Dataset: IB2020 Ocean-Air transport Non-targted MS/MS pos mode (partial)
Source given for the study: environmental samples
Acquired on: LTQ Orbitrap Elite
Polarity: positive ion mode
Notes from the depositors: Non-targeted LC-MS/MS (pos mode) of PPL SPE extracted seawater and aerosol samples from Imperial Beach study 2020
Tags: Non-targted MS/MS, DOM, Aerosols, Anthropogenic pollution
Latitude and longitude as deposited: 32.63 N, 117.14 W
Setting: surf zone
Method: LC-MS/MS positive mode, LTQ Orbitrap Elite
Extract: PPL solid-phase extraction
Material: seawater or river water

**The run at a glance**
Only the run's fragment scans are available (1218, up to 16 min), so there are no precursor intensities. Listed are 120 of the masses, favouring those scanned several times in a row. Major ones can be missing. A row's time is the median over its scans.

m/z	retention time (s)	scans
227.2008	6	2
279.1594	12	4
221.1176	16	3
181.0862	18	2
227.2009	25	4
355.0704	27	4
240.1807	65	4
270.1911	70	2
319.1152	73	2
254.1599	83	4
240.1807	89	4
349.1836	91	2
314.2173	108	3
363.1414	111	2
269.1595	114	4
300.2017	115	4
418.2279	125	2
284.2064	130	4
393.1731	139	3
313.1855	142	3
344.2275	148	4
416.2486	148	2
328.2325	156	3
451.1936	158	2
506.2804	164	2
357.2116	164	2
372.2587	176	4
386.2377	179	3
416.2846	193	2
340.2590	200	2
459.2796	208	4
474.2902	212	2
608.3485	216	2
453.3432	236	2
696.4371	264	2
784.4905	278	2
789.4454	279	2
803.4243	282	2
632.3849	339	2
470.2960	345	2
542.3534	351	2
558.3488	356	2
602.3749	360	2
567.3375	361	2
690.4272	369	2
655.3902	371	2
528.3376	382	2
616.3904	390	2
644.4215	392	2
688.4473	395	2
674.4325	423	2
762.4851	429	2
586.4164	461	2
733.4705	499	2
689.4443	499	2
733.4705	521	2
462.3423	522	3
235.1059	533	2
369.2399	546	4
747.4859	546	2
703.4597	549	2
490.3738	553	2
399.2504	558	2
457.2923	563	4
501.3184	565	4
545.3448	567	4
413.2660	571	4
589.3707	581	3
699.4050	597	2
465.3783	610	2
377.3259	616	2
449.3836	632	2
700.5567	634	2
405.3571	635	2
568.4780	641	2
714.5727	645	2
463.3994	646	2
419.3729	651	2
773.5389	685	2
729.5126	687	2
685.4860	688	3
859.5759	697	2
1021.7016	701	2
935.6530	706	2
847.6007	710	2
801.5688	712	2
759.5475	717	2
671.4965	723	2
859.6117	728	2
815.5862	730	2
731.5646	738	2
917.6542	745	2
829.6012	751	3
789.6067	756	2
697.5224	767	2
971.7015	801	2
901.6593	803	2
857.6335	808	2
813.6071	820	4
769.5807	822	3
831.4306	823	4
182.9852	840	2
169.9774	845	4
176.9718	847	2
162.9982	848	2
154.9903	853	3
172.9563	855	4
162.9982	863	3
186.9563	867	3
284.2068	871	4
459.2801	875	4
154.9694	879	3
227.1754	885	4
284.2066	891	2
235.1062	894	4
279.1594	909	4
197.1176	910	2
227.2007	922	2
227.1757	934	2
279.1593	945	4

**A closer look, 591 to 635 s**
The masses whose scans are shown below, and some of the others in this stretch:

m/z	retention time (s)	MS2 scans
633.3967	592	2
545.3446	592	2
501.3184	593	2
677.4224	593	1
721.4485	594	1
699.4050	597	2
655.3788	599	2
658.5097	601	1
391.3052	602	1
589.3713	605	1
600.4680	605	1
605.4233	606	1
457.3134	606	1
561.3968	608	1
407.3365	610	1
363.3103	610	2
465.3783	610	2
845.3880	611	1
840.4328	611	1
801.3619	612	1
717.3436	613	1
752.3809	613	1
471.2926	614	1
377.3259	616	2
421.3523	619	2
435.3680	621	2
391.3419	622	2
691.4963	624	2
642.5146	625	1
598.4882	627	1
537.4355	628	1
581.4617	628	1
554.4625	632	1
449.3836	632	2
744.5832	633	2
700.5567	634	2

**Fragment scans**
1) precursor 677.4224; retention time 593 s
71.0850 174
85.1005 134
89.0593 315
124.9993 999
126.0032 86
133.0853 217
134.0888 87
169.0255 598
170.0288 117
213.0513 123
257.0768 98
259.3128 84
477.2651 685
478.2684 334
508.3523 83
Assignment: Tentatively CCCCCCCCCCCCCOCCOCCOCCOCCOCCOCCOCCOCCOCCOP(=O)(O)O or a related isomer (C31H65O13P, [M+H]+). Confidence 0.55. Likely class: Organic phosphoric acids and derivatives. A better scan would help confirm this.
Peak assignments: 71.0850 C5H11+; 85.1005 C6H13+; 89.0593 C4H9O2+; 124.9993 C2H6O4P+; 169.0255 C4H10O5P+; 213.0513 C6H14O6P+; 257.0768 C8H18O7P+

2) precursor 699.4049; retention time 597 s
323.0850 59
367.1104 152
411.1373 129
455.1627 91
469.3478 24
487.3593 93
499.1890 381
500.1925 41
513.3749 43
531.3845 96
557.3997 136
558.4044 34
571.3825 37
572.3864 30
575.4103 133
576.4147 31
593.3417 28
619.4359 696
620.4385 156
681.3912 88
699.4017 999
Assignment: Elutes with scan 1, and the two masses fit one molecule, C31H65O13P, as [M+H]+ there and [M+Na]+ here. Tentatively CCCCCCCCCCCCCOCCOCCOCCOCCOCCOCCOCCOCCOCCOP(=O)(O)O or a related isomer (C31H65O13P, [M+Na]+). Confidence 0.54.
Peak assignments: 411.1373 C14H29NaO10P+; 455.1627 C16H33NaO11P+; 499.1890 C18H37NaO12P+; 557.3997 C29H58NaO8+; 575.4103 C29H60NaO9+; 619.4359 C31H64NaO10+; 681.3912 C31H63NaO12P+; 699.4017 C31H65NaO13P+ precursor

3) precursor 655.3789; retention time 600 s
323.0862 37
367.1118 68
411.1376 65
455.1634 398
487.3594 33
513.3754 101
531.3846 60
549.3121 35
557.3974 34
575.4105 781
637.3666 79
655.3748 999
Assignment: Precursor loses H2O to 637.3666, HPO3 to 575.4105. Tentative formulas, best first: C29H61NaO12P+ 0.19; C35H60O7PS+ 0.09. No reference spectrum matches.

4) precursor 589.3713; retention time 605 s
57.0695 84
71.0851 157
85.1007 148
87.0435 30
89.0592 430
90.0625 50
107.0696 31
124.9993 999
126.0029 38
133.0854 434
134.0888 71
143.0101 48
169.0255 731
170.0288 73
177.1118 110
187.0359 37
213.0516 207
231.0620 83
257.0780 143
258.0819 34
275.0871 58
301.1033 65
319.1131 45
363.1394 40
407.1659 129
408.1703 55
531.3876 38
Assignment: C27H58O11P+; most likely C27H57O11P as [M+H]+. No structure assigned. Confidence 0.80. Likely class: Organic phosphoric acids and derivatives.
Chance of each structure for C27H57O11P [M+H]+: 0.06 CCCCCCCCCCCCCOCCOCCOCCOCCOCCOCCOCCOP(=O)(O)O (in silico); 0.04 CC(C)CCCCCCCCCCOCCOCCOCCOCCOCCOCCOCCOP(=O)(O)O (in silico); 0.90 other
Peak assignments: 57.0695 C4H9+; 71.0851 C5H11+; 85.1007 C6H13+; 89.0592 C4H9O2+; 124.9993 C2H6O4P+; 143.0101 C2H8O5P+; 169.0255 C4H10O5P+; 177.1118 C8H17O4+; 213.0516 C6H14O6P+; 231.0620 C6H16O7P+; 257.0780 C8H18O7P+; 275.0871 C8H20O8P+; 301.1033 C10H22O8P+; 319.1131 C10H24O9P+; 407.1659 C14H32O11P+

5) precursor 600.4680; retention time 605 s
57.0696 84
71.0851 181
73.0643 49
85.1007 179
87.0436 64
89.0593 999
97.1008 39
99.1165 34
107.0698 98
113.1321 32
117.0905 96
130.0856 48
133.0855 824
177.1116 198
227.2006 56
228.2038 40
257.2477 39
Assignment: Level 2: Polidocanol | C30H62O10 | [M+NH4]+ | O(CCCCCCCCCCCC)CCOCCOCCOCCOCCOCCOCCOCCOCCO The spectrum does not place double bonds or branches. Belongs to Organic oxygen compounds / Organooxygen compounds.
Peak assignments: 57.0696 C4H9+; 71.0851 C5H11+; 73.0643 C4H9O+; 85.1007 C6H13+; 87.0436 C4H7O2+; 89.0593 C4H9O2+; 97.1008 C7H13+; 99.1165 C7H15+; 107.0698 C4H11O3+; 113.1321 C8H17+; 117.0905 C6H13O2+; 177.1116 C8H17O4+; 257.2477 C16H33O2+

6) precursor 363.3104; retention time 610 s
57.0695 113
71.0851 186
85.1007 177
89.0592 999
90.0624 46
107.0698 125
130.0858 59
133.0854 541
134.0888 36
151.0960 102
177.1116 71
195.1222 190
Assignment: Formula C20H42O5, ion [M+H]+. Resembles 3,6,9,12-Tetraoxatetracosan-1-ol (CCCCCCCCCCCCOCCOCCOCCOCCO) but not peak for peak; possibly an isomer. Chain isomers are possible.
Peak assignments: 57.0695 C4H9+; 71.0851 C5H11+; 85.1007 C6H13+; 107.0698 C4H11O3+; 151.0960 C6H15O4+; 195.1222 C8H19O5+

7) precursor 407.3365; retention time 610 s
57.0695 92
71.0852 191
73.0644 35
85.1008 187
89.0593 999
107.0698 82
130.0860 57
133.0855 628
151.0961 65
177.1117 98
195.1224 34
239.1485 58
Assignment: Level 2: Laureth-5 | C22H46O6 | [M+H]+ | CCCCCCCCCCCCOCCOCCOCCOCCOCCO The spectrum does not place double bonds or branches. Class: Organooxygen compounds.
Peak assignments: 57.0695 C4H9+; 71.0852 C5H11+; 73.0644 C4H9O+; 85.1008 C6H13+; 151.0961 C6H15O4+; 195.1224 C8H19O5+; 239.1485 C10H23O6+

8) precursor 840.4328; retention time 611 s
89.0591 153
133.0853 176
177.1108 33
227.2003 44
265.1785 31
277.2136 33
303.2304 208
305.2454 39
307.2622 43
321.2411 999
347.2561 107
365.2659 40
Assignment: Low-mass fragments fit 89.0591 C4H9O2+. Commonly read as 89.0591 (polyethylene glycol unit), though other structures fit. Formula: undetermined. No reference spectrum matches.

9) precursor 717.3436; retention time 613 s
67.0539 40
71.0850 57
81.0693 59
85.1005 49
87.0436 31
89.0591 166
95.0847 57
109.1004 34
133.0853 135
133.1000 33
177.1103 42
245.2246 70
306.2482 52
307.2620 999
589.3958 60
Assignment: Low-mass fragments fit 95.0847 C7H11+, 89.0591 C4H9O2+, 81.0693 C6H9+, 71.0850 C5H11+. Commonly read as 89.0591 (polyethylene glycol unit), though other structures fit. Formula: undetermined. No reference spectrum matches.

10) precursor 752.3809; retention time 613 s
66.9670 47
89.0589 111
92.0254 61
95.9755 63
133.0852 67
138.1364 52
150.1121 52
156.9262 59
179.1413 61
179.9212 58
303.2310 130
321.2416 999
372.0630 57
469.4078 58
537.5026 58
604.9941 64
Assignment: Low-mass fragments fit 150.1121 C6H16NO3+, 89.0589 C4H9O2+. Formula: undetermined. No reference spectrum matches.

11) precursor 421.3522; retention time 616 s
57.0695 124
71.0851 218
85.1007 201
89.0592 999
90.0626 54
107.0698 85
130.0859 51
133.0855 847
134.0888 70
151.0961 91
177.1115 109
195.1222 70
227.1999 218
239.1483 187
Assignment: C23H49O6+; most likely C23H48O6 as [M+H]+. No structure assigned. Confidence 0.98. Likely class: Organooxygen compounds.
Peak assignments: 57.0695 C4H9+; 71.0851 C5H11+; 85.1007 C6H13+; 107.0698 C4H11O3+; 151.0961 C6H15O4+; 195.1222 C8H19O5+; 227.1999 C14H27O2+; 239.1483 C10H23O6+

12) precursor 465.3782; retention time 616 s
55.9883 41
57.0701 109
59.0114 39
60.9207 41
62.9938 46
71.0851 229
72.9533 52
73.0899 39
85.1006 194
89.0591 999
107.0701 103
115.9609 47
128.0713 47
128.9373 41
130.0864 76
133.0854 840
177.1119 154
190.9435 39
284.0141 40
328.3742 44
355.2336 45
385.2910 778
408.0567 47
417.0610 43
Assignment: C25H53O7+; most likely C25H52O7 as [M+H]+. No structure assigned. Confidence 0.85.
Chance of each structure for C25H52O7 [M+H]+: 0.34 CCCCCCCCCCCCCOCCOCCOCCOCCOCCOCCO; 0.03 CCCCCCCCCCCCOCC(C)OCCOCCOCCOCCOCCO (in silico); 0.03 CCCCCCCCCCCCOCCCOCCOCCOCCOCCOCCO (in silico); 0.60 other
Peak assignments: 57.0701 C4H9+; 71.0851 C5H11+; 85.1006 C6H13+; 107.0701 C4H11O3+

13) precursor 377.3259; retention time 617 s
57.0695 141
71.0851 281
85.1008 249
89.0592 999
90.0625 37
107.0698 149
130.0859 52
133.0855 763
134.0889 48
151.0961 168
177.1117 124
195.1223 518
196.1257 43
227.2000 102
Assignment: Tentatively 2-[2-[2-(2-tridecoxyethoxy)ethoxy]ethoxy]ethanol, CCCCCCCCCCCCCOCCOCCOCCOCCO or a related isomer (C21H44O5, [M+H]+). Confidence 0.58. Likely class: Organooxygen compounds.
Peak assignments: 57.0695 C4H9+; 71.0851 C5H11+; 85.1008 C6H13+; 107.0698 C4H11O3+; 151.0961 C6H15O4+; 195.1223 C8H19O5+

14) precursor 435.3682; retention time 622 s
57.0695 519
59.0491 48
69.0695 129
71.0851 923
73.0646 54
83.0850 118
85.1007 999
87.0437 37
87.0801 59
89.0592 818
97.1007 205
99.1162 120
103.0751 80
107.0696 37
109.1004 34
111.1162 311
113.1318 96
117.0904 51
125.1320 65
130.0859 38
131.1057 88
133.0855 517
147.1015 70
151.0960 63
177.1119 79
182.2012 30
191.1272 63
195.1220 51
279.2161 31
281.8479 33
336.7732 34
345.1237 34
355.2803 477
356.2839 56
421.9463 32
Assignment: Tentatively CCCCCCCCCCCCCCOCCOCCOCCOCCOCCO or a related isomer (C24H50O6, [M+H]+). Confidence 0.51. Likely class: Organooxygen compounds.
Peak assignments: 57.0695 C4H9+; 59.0491 C3H7O+; 69.0695 C5H9+; 71.0851 C5H11+; 73.0646 C4H9O+; 83.0850 C6H11+; 85.1007 C6H13+; 87.0801 C5H11O+; 97.1007 C7H13+; 99.1162 C7H15+; 103.0751 C5H11O2+; 111.1162 C8H15+; 113.1318 C8H17+; 117.0904 C6H13O2+; 125.1320 C9H17+; 131.1057 C7H15O2+; 147.1015 C7H15O3+; 151.0960 C6H15O4+; 191.1272 C9H19O4+; 195.1220 C8H19O5+

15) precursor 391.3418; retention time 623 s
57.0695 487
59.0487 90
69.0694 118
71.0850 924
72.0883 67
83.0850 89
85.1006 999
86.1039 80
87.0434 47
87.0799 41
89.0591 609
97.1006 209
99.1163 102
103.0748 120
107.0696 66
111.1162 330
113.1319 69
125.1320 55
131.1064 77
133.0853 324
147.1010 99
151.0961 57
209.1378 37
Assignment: C22H47O5+; most likely C22H46O5 as [M+H]+. No structure assigned. Confidence 0.97. Likely class: Organooxygen compounds.
Chance of each structure for C22H46O5 [M+H]+: 0.16 2-[2-[2-(2-tetradecoxyethoxy)ethoxy]ethoxy]ethanol, CCCCCCCCCCCCCCOCCOCCOCCOCCO; 0.03 CCCCCCCCCCCCCOCC(C)OCCOCCOCCO (in silico); 0.81 other
Peak assignments: 57.0695 C4H9+; 59.0487 C3H7O+; 69.0694 C5H9+; 71.0850 C5H11+; 83.0850 C6H11+; 85.1006 C6H13+; 87.0434 C4H7O2+; 87.0799 C5H11O+; 97.1006 C7H13+; 99.1163 C7H15+; 103.0748 C5H11O2+; 107.0696 C4H11O3+; 111.1162 C8H15+; 113.1319 C8H17+; 125.1320 C9H17+; 131.1064 C7H15O2+; 147.1010 C7H15O3+; 151.0961 C6H15O4+

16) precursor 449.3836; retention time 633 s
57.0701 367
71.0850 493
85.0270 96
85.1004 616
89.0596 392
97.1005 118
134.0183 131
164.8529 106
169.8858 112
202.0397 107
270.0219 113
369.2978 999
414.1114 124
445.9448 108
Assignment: C25H53O6+; most likely C25H52O6 as [M+H]+. No structure assigned. Confidence 0.76.
Chance of each structure for C25H52O6 [M+H]+: 0.47 CCCCCCCCCCCCCCCOCCOCCOCCOCCOCCO; 0.53 other
Peak assignments: 57.0701 C4H9+; 71.0850 C5H11+; 85.1004 C6H13+; 97.1005 C7H13+; 369.2978 C22H41O4+

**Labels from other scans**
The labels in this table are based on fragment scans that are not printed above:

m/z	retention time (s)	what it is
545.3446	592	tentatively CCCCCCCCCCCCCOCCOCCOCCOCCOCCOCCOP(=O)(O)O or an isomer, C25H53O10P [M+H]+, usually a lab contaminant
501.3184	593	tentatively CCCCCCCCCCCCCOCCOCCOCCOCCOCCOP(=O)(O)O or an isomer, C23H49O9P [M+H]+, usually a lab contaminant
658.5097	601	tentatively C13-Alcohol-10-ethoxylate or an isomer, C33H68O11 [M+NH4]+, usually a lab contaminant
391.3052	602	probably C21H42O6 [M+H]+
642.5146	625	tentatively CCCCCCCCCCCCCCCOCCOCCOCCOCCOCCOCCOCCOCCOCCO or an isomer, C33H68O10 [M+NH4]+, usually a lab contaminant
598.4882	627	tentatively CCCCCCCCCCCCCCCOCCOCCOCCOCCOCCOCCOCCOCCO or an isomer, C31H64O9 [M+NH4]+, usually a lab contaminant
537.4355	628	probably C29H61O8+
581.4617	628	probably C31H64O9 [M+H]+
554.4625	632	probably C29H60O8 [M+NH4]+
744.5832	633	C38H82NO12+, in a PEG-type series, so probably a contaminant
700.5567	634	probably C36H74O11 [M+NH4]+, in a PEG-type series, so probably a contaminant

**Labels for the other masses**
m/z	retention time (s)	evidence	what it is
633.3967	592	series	probably an ethoxylated polymer, in a series 44.026 Da apart in neutral mass
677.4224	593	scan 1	tentatively CCCCCCCCCCCCCOCCOCCOCCOCCOCCOCCOCCOCCOCCOP(=O)(O)O or an isomer, C31H65O13P [M+H]+, usually a lab contaminant
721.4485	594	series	probably an ethoxylated polymer, in a series 44.026 Da apart in neutral mass
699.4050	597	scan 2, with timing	probably [M+Na]+ of the molecule that gives 677.4224 (C31H65O13P), usually a lab contaminant
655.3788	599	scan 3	not assigned
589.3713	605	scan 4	probably C27H57O11P [M+H]+, in a PEG-type series, so probably a contaminant
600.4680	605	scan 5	putatively Polidocanol or an isomer, C30H62O10 [M+NH4]+, usually a lab contaminant
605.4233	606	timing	probably [M+Na]+ of the molecule that gives 600.4680 (putatively Polidocanol or an isomer), usually a lab contaminant
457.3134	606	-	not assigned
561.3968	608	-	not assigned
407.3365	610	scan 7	putatively Laureth-5 or an isomer, C22H46O6 [M+H]+, usually a lab contaminant
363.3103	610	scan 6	tentatively 3,6,9,12-Tetraoxatetracosan-1-ol or an isomer, C20H42O5 [M+H]+, usually a lab contaminant
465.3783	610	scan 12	probably C25H52O7 [M+H]+
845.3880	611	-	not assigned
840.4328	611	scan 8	not assigned
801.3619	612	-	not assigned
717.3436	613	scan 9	not assigned
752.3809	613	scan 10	not assigned
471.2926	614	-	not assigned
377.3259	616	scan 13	tentatively 2-[2-[2-(2-tridecoxyethoxy)ethoxy]ethoxy]ethanol or an isomer, C21H44O5 [M+H]+, usually a lab contaminant
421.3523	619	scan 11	probably C23H48O6 [M+H]+
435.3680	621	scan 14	tentatively CCCCCCCCCCCCCCOCCOCCOCCOCCOCCO or an isomer, C24H50O6 [M+H]+, usually a lab contaminant
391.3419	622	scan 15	probably C22H46O5 [M+H]+
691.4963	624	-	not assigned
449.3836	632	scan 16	probably C25H52O6 [M+H]+

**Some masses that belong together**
- At 593 s, 2 masses probably come from one molecule, tentatively CCCCCCCCCCCCCOCCOCCOCCOCCOCCOCCOCCOCCOCCOP(=O)(O)O or an isomer (C31H65O13P), usually a lab contaminant: 677.4224 [M+H]+ and 699.4050 [M+Na]+.
- At 605 s, 2 masses probably come from one molecule, putatively Polidocanol or an isomer (C30H62O10), usually a lab contaminant: 600.4680 [M+NH4]+ and 605.4233 [M+Na]+.